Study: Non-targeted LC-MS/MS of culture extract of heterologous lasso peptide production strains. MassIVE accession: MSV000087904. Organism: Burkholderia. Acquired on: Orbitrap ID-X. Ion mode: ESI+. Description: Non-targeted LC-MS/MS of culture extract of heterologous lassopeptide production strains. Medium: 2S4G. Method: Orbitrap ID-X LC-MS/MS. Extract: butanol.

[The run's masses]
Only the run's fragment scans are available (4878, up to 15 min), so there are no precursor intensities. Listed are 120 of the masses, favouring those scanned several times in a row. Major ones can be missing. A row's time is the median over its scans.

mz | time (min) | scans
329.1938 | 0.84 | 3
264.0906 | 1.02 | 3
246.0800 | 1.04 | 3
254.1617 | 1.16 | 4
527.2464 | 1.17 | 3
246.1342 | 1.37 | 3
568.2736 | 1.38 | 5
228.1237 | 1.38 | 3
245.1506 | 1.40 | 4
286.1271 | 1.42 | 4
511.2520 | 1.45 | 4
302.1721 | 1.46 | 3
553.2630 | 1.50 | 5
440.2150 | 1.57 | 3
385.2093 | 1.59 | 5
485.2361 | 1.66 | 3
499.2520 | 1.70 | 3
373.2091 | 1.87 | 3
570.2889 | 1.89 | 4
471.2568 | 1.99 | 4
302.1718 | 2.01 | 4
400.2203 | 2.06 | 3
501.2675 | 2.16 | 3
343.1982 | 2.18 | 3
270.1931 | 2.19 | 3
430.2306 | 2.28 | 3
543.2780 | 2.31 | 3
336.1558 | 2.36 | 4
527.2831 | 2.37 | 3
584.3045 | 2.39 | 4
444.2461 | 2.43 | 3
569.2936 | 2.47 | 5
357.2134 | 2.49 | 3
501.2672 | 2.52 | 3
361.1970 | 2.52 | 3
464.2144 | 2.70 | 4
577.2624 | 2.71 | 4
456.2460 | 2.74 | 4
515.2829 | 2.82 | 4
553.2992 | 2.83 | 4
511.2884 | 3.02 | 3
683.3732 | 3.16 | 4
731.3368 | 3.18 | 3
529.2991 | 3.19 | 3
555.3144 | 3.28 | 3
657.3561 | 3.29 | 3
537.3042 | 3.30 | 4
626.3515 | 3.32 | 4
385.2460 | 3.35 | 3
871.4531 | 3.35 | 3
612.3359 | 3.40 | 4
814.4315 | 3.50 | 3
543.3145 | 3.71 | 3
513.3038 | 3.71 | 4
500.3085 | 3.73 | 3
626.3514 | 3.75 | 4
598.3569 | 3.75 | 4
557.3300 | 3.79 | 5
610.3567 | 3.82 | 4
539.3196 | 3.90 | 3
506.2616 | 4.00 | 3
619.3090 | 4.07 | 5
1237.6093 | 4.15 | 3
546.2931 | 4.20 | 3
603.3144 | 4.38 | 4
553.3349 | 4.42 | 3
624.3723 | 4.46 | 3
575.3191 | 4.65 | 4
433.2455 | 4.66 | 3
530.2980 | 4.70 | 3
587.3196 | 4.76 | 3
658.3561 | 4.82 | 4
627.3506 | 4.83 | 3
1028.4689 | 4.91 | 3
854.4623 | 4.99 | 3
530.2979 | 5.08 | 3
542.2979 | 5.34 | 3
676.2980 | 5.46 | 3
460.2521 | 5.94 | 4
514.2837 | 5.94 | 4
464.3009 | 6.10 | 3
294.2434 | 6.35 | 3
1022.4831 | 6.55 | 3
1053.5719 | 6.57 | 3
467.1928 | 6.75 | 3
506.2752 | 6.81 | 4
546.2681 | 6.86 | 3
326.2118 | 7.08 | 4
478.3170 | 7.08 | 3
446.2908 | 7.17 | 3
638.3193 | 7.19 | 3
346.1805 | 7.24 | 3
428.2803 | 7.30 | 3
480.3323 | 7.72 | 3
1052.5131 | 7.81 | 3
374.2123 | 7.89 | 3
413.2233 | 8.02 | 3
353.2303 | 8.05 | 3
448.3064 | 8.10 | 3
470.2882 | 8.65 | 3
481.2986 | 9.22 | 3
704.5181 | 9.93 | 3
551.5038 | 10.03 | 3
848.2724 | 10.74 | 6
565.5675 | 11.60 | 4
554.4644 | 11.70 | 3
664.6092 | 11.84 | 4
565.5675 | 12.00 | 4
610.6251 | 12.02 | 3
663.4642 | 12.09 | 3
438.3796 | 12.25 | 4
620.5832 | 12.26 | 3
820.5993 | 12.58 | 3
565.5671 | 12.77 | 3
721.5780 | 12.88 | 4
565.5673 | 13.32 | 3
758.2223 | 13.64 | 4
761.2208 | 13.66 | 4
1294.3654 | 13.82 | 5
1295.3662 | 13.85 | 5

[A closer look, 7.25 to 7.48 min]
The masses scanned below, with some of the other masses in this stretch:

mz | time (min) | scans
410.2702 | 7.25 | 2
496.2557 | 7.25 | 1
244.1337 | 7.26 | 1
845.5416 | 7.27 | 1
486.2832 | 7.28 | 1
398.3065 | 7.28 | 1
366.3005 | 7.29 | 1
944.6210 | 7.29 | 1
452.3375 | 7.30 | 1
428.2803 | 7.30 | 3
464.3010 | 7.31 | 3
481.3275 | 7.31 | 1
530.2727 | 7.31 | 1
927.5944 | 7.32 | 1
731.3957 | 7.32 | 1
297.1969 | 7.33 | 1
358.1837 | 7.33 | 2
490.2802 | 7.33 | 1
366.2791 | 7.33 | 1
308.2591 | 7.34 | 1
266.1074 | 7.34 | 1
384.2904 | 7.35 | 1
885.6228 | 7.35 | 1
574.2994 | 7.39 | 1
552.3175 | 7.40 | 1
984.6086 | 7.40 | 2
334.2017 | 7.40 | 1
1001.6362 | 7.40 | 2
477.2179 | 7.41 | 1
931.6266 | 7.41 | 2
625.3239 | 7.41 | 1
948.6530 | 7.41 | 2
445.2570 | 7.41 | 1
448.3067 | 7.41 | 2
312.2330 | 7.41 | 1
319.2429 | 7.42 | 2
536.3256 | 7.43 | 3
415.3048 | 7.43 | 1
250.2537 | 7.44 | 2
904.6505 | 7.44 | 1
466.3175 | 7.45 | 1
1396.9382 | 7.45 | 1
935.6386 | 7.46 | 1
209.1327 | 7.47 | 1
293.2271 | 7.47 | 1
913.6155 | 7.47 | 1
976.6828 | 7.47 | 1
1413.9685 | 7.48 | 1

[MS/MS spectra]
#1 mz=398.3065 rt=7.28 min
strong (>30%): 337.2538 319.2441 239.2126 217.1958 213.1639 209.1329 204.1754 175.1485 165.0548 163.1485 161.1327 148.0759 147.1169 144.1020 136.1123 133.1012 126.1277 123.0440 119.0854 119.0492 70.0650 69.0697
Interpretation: Best ion formula, uncertain: C26H40NO2+. This ion alone may not settle the call. Confidence 0.59.
Peaks: 69.0697 = C5H9+; 70.0650 = C4H8N+; 119.0492 = C8H7O+; 119.0854 = C9H11+; 123.0440 = C7H7O2+; 126.1277 = C8H16N+; 133.1012 = C10H13+; 136.1123 = C9H14N+; 144.1020 = C7H14NO2+; 147.1169 = C11H15+; 148.0759 = C9H10NO+; 161.1327 = C12H17+; 163.1485 = C12H19+; 175.1485 = C13H19+; 204.1754 = C14H22N+; 209.1329 = C16H17+; 213.1639 = C16H21+; 217.1958 = C16H25+; 337.2538 = C24H33O+ (C2H7NO lost)

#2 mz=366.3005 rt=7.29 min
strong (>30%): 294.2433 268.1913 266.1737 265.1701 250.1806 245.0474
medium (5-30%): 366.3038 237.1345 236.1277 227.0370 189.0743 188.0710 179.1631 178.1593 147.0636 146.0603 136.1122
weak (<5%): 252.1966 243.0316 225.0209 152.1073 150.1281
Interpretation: The ion is C22H40NO3+. This scan alone may not settle the call.

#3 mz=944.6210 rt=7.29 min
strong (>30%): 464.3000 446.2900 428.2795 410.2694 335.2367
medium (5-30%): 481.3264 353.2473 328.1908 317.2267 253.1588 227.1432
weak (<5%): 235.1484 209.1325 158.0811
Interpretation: Tentatively 7-oxo-glycodeoxycholate, CC(CCC(=O)NCC(=O)O)C1CCC2C3C(=O)CC4CC(O)CCC4(C)C3CC(O)C12C (C26H41NO6, [2M+NH4]+). Confidence 0.51. Class: Steroids and steroid derivatives. This ion alone may not settle the call.
Peaks: 227.1432 = C16H19O+; 253.1588 = C18H21O+; 317.2267 = C24H29+; 328.1908 = C20H26NO3+; 335.2367 = C24H31O+; 353.2473 = C24H33O2+; 410.2694 = C26H36NO3+; 428.2795 = C26H38NO4+; 446.2900 = C26H40NO5+; 464.3000 = C26H42NO6+; 481.3264 = C26H45N2O6+

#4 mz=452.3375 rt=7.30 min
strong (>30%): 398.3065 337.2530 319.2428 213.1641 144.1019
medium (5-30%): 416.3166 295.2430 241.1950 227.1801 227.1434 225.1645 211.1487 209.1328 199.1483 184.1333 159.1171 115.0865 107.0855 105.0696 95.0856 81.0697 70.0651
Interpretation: Likely formula C26H45NO5 ([M+H]+, ion C26H46NO5+). Confidence 0.95. Class: Steroids and steroid derivatives.
Peaks: 70.0651 = C4H8N+; 81.0697 = C6H9+; 95.0856 = C7H11+; 105.0696 = C8H9+; 107.0855 = C8H11+; 144.1019 = C7H14NO2+; 159.1171 = C12H15+; 184.1333 = C10H18NO2+; 199.1483 = C15H19+; 209.1328 = C16H17+; 211.1487 = C16H19+; 213.1641 = C16H21+; 225.1645 = C17H21+; 227.1434 = C16H19O+; 227.1801 = C17H23+; 241.1950 = C18H25+; 319.2428 = C24H31+; 337.2530 = C24H33O+; 398.3065 = C26H40NO2+ (3 H2O lost); 416.3166 = C26H42NO3+ (2 H2O lost)

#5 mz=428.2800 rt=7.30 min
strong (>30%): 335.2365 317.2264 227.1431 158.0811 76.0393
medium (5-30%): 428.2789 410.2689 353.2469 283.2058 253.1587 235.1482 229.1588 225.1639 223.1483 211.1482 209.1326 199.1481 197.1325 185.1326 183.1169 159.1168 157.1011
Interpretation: Elutes with scan 3, and the two masses fit one molecule, C26H41NO6, as [2M+NH4]+ there and [M+H-2H2O]+ here. That would make the ion C26H38NO4+.
Peaks: 76.0393 = C2H6NO2+; 157.1011 = C12H13+; 158.0811 = C7H12NO3+; 159.1168 = C12H15+; 183.1169 = C14H15+; 185.1326 = C14H17+; 197.1325 = C15H17+; 199.1481 = C15H19+; 209.1326 = C16H17+; 211.1482 = C16H19+; 223.1483 = C17H19+; 225.1639 = C17H21+; 227.1431 = C16H19O+; 229.1588 = C16H21O+; 235.1482 = C18H19+; 253.1587 = C18H21O+; 283.2058 = C20H27O+; 317.2264 = C24H29+; 335.2365 = C24H31O+ (C2H7NO3 lost); 353.2469 = C24H33O2+ (C2H5NO2 lost); 410.2689 = C26H36NO3+ (H2O lost); 428.2789 = C26H38NO4+ (precursor)

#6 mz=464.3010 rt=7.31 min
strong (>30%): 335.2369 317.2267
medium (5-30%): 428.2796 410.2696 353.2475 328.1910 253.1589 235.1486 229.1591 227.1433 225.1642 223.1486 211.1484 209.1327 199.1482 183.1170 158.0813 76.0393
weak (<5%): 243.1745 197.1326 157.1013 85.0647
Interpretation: Elutes with scan 3, and the two masses fit one molecule, C26H41NO6, as [2M+NH4]+ there and [M+H]+ here. That would make the ion C26H42NO6+.
Peaks: 76.0393 = C2H6NO2+; 85.0647 = C5H9O+; 157.1013 = C12H13+; 158.0813 = C7H12NO3+; 183.1170 = C14H15+; 197.1326 = C15H17+; 199.1482 = C15H19+; 209.1327 = C16H17+; 211.1484 = C16H19+; 223.1486 = C17H19+; 225.1642 = C17H21+; 227.1433 = C16H19O+; 229.1591 = C16H21O+; 235.1486 = C18H19+; 243.1745 = C17H23O+; 253.1589 = C18H21O+; 317.2267 = C24H29+; 335.2369 = C24H31O+; 353.2475 = C24H33O2+; 410.2696 = C26H36NO3+ (3 H2O lost); 428.2796 = C26H38NO4+ (2 H2O lost)

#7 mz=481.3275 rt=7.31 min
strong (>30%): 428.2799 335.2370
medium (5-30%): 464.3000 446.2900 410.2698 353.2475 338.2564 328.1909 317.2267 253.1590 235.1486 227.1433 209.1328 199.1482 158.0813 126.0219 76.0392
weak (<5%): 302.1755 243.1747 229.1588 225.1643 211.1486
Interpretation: Elutes with scan 3, and together they fit one molecule, C26H41NO6, as [2M+NH4]+ there and [M+NH4]+ here. The ion is then C26H45N2O6+.
Possible structures for C26H41NO6 [M+NH4]+ (probability): 7-oxo-glycodeoxycholate, CC(CCC(=O)NCC(=O)O)C1CCC2C3C(=O)CC4CC(O)CCC4(C)C3CC(O)C12C 0.28; something else 0.72
Peaks: 76.0392 = C2H6NO2+; 158.0813 = C7H12NO3+; 199.1482 = C15H19+; 209.1328 = C16H17+; 227.1433 = C16H19O+; 229.1588 = C16H21O+; 235.1486 = C18H19+; 253.1590 = C18H21O+; 317.2267 = C24H29+; 335.2370 = C24H31O+; 353.2475 = C24H33O2+; 410.2698 = C26H36NO3+; 428.2799 = C26H38NO4+ (2 H2O + NH3 lost); 446.2900 = C26H40NO5+ (H2O + NH3 lost); 464.3000 = C26H42NO6+ (NH3 lost)

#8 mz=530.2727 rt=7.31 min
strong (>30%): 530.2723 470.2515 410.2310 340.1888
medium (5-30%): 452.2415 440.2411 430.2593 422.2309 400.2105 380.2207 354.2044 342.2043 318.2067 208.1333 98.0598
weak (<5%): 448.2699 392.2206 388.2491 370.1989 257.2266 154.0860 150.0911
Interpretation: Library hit: CC(=O)OC(C)C=CC(=O)NC1CC(C)C(CC=C(C)C=CC2OC(C)(O)CC3(CO3)C2O)OC1C; C27H41NO8; [M+Na]+. Regioisomers cannot be ruled out by MS2. Compound class: Lipids and lipid-like molecules / Fatty Acyls.
Peaks: 98.0598 = C5H8NO+; 154.0860 = C8H12NO2+; 208.1333 = C12H18NO2+; 318.2067 = C19H28NO3+; 340.1888 = C19H27NNaO3+; 342.2043 = C19H29NNaO3+; 354.2044 = C20H29NNaO3+; 370.1989 = C20H29NNaO4+; 410.2310 = C23H33NNaO4+; 430.2593 = C25H36NO5+; 470.2515 = C25H37NNaO6+ (C2H4O2 lost); 530.2723 = C27H41NNaO8+ (precursor)

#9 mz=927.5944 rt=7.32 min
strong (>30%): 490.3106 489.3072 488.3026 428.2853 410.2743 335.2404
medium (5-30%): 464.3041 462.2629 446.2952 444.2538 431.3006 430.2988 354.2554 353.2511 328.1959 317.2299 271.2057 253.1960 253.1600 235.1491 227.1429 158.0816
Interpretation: Appears at about the same time as scan 3, and the two masses fit one molecule, C26H41NO6, as [2M+NH4]+ there and [2M+H]+ here. That would make the ion C52H83N2O12+.
Peaks: 158.0816 = C7H12NO3+; 227.1429 = C16H19O+; 235.1491 = C18H19+; 253.1960 = C19H25+; 271.2057 = C19H27O+; 328.1959 = C13H30NO8+; 410.2743 = C19H40NO8+; 428.2853 = C19H42NO9+; 430.2988 = C29H38N2O+•; 431.3006 = C23H43O7+; 444.2538 = C29H34NO3+; 446.2952 = C34H38+•; 462.2629 = C29H36NO4+; 464.3041 = C29H40N2O3+•; 488.3026 = C28H42NO6+; 489.3072 = C25H45O9+; 490.3106 = C35H40NO+

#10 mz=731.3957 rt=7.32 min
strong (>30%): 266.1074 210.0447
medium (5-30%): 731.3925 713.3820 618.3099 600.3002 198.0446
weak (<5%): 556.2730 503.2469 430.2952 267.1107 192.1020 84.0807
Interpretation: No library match. Formula candidates: C39H61N2O7P2+ 0.11.

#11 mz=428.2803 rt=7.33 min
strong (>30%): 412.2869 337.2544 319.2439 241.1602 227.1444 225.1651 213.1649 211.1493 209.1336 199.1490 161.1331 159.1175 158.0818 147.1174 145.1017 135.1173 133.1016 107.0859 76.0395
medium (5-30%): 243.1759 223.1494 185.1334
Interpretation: Comes out with scan 3, and the two masses fit one molecule, C26H41NO6, as [2M+NH4]+ there and [M+H-2H2O]+ here. So this ion is probably C26H38NO4+.
Peaks: 76.0395 = C2H6NO2+; 107.0859 = C8H11+; 133.1016 = C10H13+; 135.1173 = C10H15+; 145.1017 = C11H13+; 147.1174 = C11H15+; 158.0818 = C7H12NO3+; 159.1175 = C12H15+; 161.1331 = C12H17+; 185.1334 = C14H17+; 199.1490 = C15H19+; 209.1336 = C16H17+; 213.1649 = C16H21+

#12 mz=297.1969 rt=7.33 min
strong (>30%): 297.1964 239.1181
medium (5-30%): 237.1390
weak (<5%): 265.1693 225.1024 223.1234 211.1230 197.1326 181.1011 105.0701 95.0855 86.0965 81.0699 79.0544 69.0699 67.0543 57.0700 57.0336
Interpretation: The ion is C19H25N2O+. Confidence 0.99.
Peaks: 81.0699 = C6H9+; 86.0965 = C5H12N+; 211.1230 = C14H15N2+ (C5H10O lost); 225.1024 = C14H13N2O+ (C5H12 lost); 237.1390 = C16H17N2+ (C3H8O lost); 239.1181 = C15H15N2O+ (C4H10 lost); 297.1964 = C19H25N2O+ (precursor)

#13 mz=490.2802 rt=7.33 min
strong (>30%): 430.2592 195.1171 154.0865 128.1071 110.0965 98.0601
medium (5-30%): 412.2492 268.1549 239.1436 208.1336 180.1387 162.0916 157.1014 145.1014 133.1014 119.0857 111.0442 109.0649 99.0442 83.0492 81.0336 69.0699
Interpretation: The ion is C27H40NO7+. Confidence 1.00.
Peaks: 69.0699 = C5H9+; 81.0336 = C5H5O+; 83.0492 = C5H7O+; 98.0601 = C5H8NO+; 99.0442 = C5H7O2+; 109.0649 = C7H9O+; 110.0965 = C7H12N+; 111.0442 = C6H7O2+; 119.0857 = C9H11+; 128.1071 = C7H14NO+; 133.1014 = C10H13+; 145.1014 = C11H13+; 154.0865 = C8H12NO2+; 157.1014 = C12H13+; 162.0916 = C10H12NO+; 180.1387 = C11H18NO+; 195.1171 = C15H15+; 208.1336 = C12H18NO2+; 239.1436 = C17H19O+; 268.1549 = C14H22NO4+; 412.2492 = C25H34NO4+ (C2H6O3 lost); 430.2592 = C25H36NO5+ (C2H4O2 lost)

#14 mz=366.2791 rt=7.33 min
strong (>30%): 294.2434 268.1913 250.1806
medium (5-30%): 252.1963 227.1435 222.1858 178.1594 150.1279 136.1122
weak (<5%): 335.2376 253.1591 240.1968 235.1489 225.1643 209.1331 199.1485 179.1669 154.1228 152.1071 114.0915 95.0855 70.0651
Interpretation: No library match. No confident formula. Low-mass fragments fit 150.1279 C10H16N+, 136.1122 C9H14N+.

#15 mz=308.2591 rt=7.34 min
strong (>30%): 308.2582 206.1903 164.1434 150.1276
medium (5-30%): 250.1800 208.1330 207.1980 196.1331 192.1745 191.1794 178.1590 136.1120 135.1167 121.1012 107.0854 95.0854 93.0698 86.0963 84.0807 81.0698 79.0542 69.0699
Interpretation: The ion is C19H34NO2+. Confidence 0.99.
Peaks: 69.0699 = C5H9+; 79.0542 = C6H7+; 81.0698 = C6H9+; 84.0807 = C5H10N+; 86.0963 = C5H12N+; 93.0698 = C7H9+; 95.0854 = C7H11+; 107.0854 = C8H11+; 121.1012 = C9H13+; 135.1167 = C10H15+; 136.1120 = C9H14N+; 150.1276 = C10H16N+; 164.1434 = C11H18N+; 178.1590 = C12H20N+; 191.1794 = C14H23+; 192.1745 = C13H22N+; 196.1331 = C11H18NO2+; 206.1903 = C14H24N+; 208.1330 = C12H18NO2+; 250.1800 = C15H24NO2+ (C4H10 lost); 308.2582 = C19H34NO2+ (precursor)

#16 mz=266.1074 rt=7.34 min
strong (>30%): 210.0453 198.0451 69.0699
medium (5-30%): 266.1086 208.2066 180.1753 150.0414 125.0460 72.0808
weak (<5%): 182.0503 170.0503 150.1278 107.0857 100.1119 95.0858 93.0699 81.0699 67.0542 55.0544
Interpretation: Likely formula C11H15N5OS ([M+H]+, ion C11H16N5OS+). Confidence 0.93. Class: Imidazopyrimidines.
Possible structures for C11H15N5OS [M+H]+ (probability): CSc1nc(NCC=C(C)C)c2[nH]c(=O)[nH]c2n1 (in silico) 0.14; something else 0.86
Peaks: 67.0542 = C5H7+; 69.0699 = C5H9+; 72.0808 = C4H10N+; 125.0460 = C4H5N4O+; 150.0414 = C5H4N5O+; 170.0503 = C5H8N5S+ (C6H8O lost); 198.0451 = C6H8N5OS+ (C5H8 lost); 210.0453 = C7H8N5OS+ (C4H8 lost); 266.1086 = C11H16N5OS+ (precursor)

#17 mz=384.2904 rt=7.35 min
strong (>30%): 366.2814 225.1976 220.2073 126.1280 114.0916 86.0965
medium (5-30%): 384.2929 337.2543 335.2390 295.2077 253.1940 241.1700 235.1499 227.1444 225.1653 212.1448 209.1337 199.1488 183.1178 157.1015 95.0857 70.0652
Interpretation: Best ion formula, uncertain: C25H38NO2+.

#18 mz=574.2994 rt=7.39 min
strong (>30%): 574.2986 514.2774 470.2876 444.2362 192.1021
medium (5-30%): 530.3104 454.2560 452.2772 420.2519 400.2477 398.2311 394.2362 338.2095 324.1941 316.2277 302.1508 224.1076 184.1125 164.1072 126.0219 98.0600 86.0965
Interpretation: Likely formula C29H45NO9 ([M+Na]+, ion C29H45NNaO9+). Confidence 0.97.
Peaks: 86.0965 = C5H12N+; 98.0600 = C5H8NO+; 164.1072 = C10H14NO+; 184.1125 = C13H14N+; 192.1021 = C11H14NO2+; 224.1076 = C15H14NO+; 316.2277 = C20H30NO2+; 324.1941 = C19H27NNaO2+; 338.2095 = C20H29NNaO2+; 394.2362 = C23H33NNaO3+; 398.2311 = C22H33NNaO4+; 444.2362 = C23H35NNaO6+; 452.2772 = C26H39NNaO4+; 454.2560 = C25H37NNaO5+; 470.2876 = C26H41NNaO5+; 514.2774 = C27H41NNaO7+ (C2H4O2 lost); 530.3104 = C28H45NNaO7+ (CO2 lost); 574.2986 = C29H45NNaO9+ (precursor)

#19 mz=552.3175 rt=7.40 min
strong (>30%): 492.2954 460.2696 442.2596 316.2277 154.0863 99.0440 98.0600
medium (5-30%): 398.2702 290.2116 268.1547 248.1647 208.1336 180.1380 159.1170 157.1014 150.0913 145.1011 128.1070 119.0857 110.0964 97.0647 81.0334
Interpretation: Comes out with scan 18, and together they fit one molecule, C29H45NO9, as [M+Na]+ there and [M+H]+ here. Tentatively COC(=O)CC1CC(C)(O)C(O)C(C=CC(C)=CCC2OC(C)C(NC(=O)C=CC(C)OC(C)=O)CC2C)O1 or a related isomer (C29H45NO9, [M+H]+). Confidence 0.51.
Peaks: 81.0334 = C5H5O+; 97.0647 = C6H9O+; 98.0600 = C5H8NO+; 99.0440 = C5H7O2+; 110.0964 = C7H12N+; 119.0857 = C9H11+; 128.1070 = C7H14NO+; 145.1011 = C11H13+; 150.0913 = C9H12NO+; 154.0863 = C8H12NO2+; 157.1014 = C12H13+; 159.1170 = C12H15+; 180.1380 = C11H18NO+; 208.1336 = C12H18NO2+; 248.1647 = C15H22NO2+; 268.1547 = C14H22NO4+; 290.2116 = C18H28NO2+; 316.2277 = C20H30NO2+; 398.2702 = C25H36NO3+; 442.2596 = C26H36NO5+; 460.2696 = C26H38NO6+ (C3H8O3 lost); 492.2954 = C27H42NO7+ (C2H4O2 lost)

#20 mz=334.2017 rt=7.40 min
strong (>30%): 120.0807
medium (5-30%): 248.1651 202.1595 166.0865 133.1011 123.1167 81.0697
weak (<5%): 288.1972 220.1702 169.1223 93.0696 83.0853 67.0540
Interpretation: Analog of FA 10:2 amide of phenylalanine; mass difference +18.0106, +H2O. Ion formula C19H28NO4+. Likely change: water added: a hydrated form, or a less dehydrated ion of the same compound. Treat the relationship as a lead only.
Peaks: 67.0540 = C5H7+; 81.0697 = C6H9+; 83.0853 = C6H11+; 93.0696 = C7H9+; 120.0807 = C8H10N+; 123.1167 = C9H15+; 133.1011 = C10H13+; 166.0865 = C9H12NO2+; 169.1223 = C10H17O2+; 288.1972 = C18H26NO2+ (CH2O2 lost)

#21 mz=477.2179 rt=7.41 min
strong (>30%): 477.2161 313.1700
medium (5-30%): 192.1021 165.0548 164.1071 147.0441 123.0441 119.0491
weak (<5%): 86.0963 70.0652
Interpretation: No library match. Formula candidates: C31H29N2O3+ 0.55. The first would be C31H28N2O3 as [M+H]+. If C31H29N2O3+: assigned product ions: 313.1700 C22H21N2+, 192.1021 C11H14NO2+, 165.0548 C9H9O3+, 164.1071 C10H14NO+, 147.0441 C9H7O2+, 123.0441 C7H7O2+, 119.0491 C8H7O+, 70.0652 C4H8N+.

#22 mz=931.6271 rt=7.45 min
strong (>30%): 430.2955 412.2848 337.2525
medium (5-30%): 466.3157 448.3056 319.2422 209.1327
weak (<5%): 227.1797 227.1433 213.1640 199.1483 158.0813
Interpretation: The ion is C52H87N2O12+. Confidence 1.00. Class: Steroids and steroid derivatives.
Peaks: 158.0813 = C7H12NO3+; 209.1327 = C16H17+; 227.1433 = C16H19O+; 319.2422 = C24H31+; 337.2525 = C24H33O+; 412.2848 = C26H38NO3+; 430.2955 = C26H40NO4+; 448.3056 = C26H42NO5+; 466.3157 = C26H44NO6+

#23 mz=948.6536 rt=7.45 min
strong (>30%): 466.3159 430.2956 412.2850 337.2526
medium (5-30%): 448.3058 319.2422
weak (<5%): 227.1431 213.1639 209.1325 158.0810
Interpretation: Tentatively glycocholic acid, CC(CCC(=O)NCC(=O)O)C1CCC2C3C(O)CC4CC(O)CCC4(C)C3CC(O)C12C (C26H43NO6, [2M+NH4]+). Confidence 0.68. Class: Steroids and steroid derivatives. This ion alone may not settle the call.
Peaks: 319.2422 = C24H31+; 337.2526 = C24H33O+; 412.2850 = C26H38NO3+; 430.2956 = C26H40NO4+; 448.3058 = C26H42NO5+; 466.3159 = C26H44NO6+

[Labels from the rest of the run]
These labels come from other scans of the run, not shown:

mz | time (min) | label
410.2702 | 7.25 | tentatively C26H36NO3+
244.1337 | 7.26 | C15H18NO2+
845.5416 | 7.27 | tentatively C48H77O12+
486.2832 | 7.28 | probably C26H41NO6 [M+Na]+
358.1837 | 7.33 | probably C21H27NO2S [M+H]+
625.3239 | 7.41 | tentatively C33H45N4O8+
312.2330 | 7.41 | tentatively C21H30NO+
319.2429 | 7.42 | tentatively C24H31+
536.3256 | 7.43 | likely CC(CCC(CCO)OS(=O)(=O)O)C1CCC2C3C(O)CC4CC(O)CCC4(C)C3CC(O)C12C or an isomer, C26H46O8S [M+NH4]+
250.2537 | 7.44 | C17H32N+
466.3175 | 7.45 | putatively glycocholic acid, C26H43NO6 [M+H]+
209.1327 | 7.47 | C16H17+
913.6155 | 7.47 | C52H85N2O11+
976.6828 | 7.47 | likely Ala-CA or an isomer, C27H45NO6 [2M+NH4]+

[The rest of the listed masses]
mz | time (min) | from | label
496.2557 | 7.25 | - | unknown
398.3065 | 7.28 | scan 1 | tentatively C26H40NO2+
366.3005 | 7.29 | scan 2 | probably C22H40NO3+
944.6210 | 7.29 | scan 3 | tentatively 7-oxo-glycodeoxycholate, C26H41NO6 [2M+NH4]+
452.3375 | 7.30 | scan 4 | probably C26H45NO5 [M+H]+
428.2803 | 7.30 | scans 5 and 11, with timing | probably [M+H-2H2O]+ of the molecule that gives 944.6210 (tentatively 7-oxo-glycodeoxycholate)
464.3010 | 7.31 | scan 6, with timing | probably [M+H]+ of the molecule that gives 944.6210 (tentatively 7-oxo-glycodeoxycholate)
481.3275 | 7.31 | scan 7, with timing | probably [M+NH4]+ of the molecule that gives 944.6210 (tentatively 7-oxo-glycodeoxycholate)
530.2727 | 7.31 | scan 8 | putatively CC(=O)OC(C)C=CC(=O)NC1CC(C)C(CC=C(C)C=CC2OC(C)(O)CC3(CO3)C2O)OC1C, C27H41NO8 [M+Na]+
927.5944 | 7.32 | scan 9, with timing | probably [2M+H]+ of the molecule that gives 944.6210 (tentatively 7-oxo-glycodeoxycholate)
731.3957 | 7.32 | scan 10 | unknown
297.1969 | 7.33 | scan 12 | C19H25N2O+
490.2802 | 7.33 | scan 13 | C27H40NO7+
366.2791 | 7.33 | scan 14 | unknown
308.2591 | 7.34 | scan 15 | C19H34NO2+
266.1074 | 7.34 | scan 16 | probably C11H15N5OS [M+H]+
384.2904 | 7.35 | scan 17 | tentatively C25H38NO2+
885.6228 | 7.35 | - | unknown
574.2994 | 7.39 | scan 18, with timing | probably [M+Na]+ of the molecule that gives 552.3175 (C29H45NO9)
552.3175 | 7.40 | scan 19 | tentatively COC(=O)CC1CC(C)(O)C(O)C(C=CC(C)=CCC2OC(C)C(NC(=O)C=CC(C)OC(C)=O)CC2C)O1 or an isomer, C29H45NO9 [M+H]+
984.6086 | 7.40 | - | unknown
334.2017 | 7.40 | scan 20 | C19H28NO4+
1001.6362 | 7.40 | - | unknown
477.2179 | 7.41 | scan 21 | unknown
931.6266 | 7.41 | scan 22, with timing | probably [2M+H]+ of the molecule that gives 466.3175 (putatively glycocholic acid)
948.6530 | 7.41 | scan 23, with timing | probably [2M+NH4]+ of the molecule that gives 466.3175 (putatively glycocholic acid)
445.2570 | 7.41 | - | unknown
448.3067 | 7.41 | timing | probably [M+H-H2O]+ of the molecule that gives 466.3175 (putatively glycocholic acid)
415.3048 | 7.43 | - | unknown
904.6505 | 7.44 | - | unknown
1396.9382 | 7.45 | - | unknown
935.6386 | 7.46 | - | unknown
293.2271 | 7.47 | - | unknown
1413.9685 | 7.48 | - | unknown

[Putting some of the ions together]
- At 7.29 min, 5 masses probably come from one molecule, tentatively 7-oxo-glycodeoxycholate (C26H41NO6): 944.6210 [2M+NH4]+, 464.3010 [M+H]+, 481.3275 [M+NH4]+, 428.2803 [M+H-2H2O]+ and 927.5944 [2M+H]+.
- At 7.40 min, 2 masses probably come from one molecule, tentatively COC(=O)CC1CC(C)(O)C(O)C(C=CC(C)=CCC2OC(C)C(NC(=O)C=CC(C)OC(C)=O)CC2C)O1 or an isomer (C29H45NO9): 552.3175 [M+H]+ and 574.2994 [M+Na]+.
- At 7.45 min, 4 masses probably come from one molecule, putatively glycocholic acid (C26H43NO6): 466.3175 [M+H]+, 448.3067 [M+H-H2O]+, 931.6266 [2M+H]+ and 948.6530 [2M+NH4]+.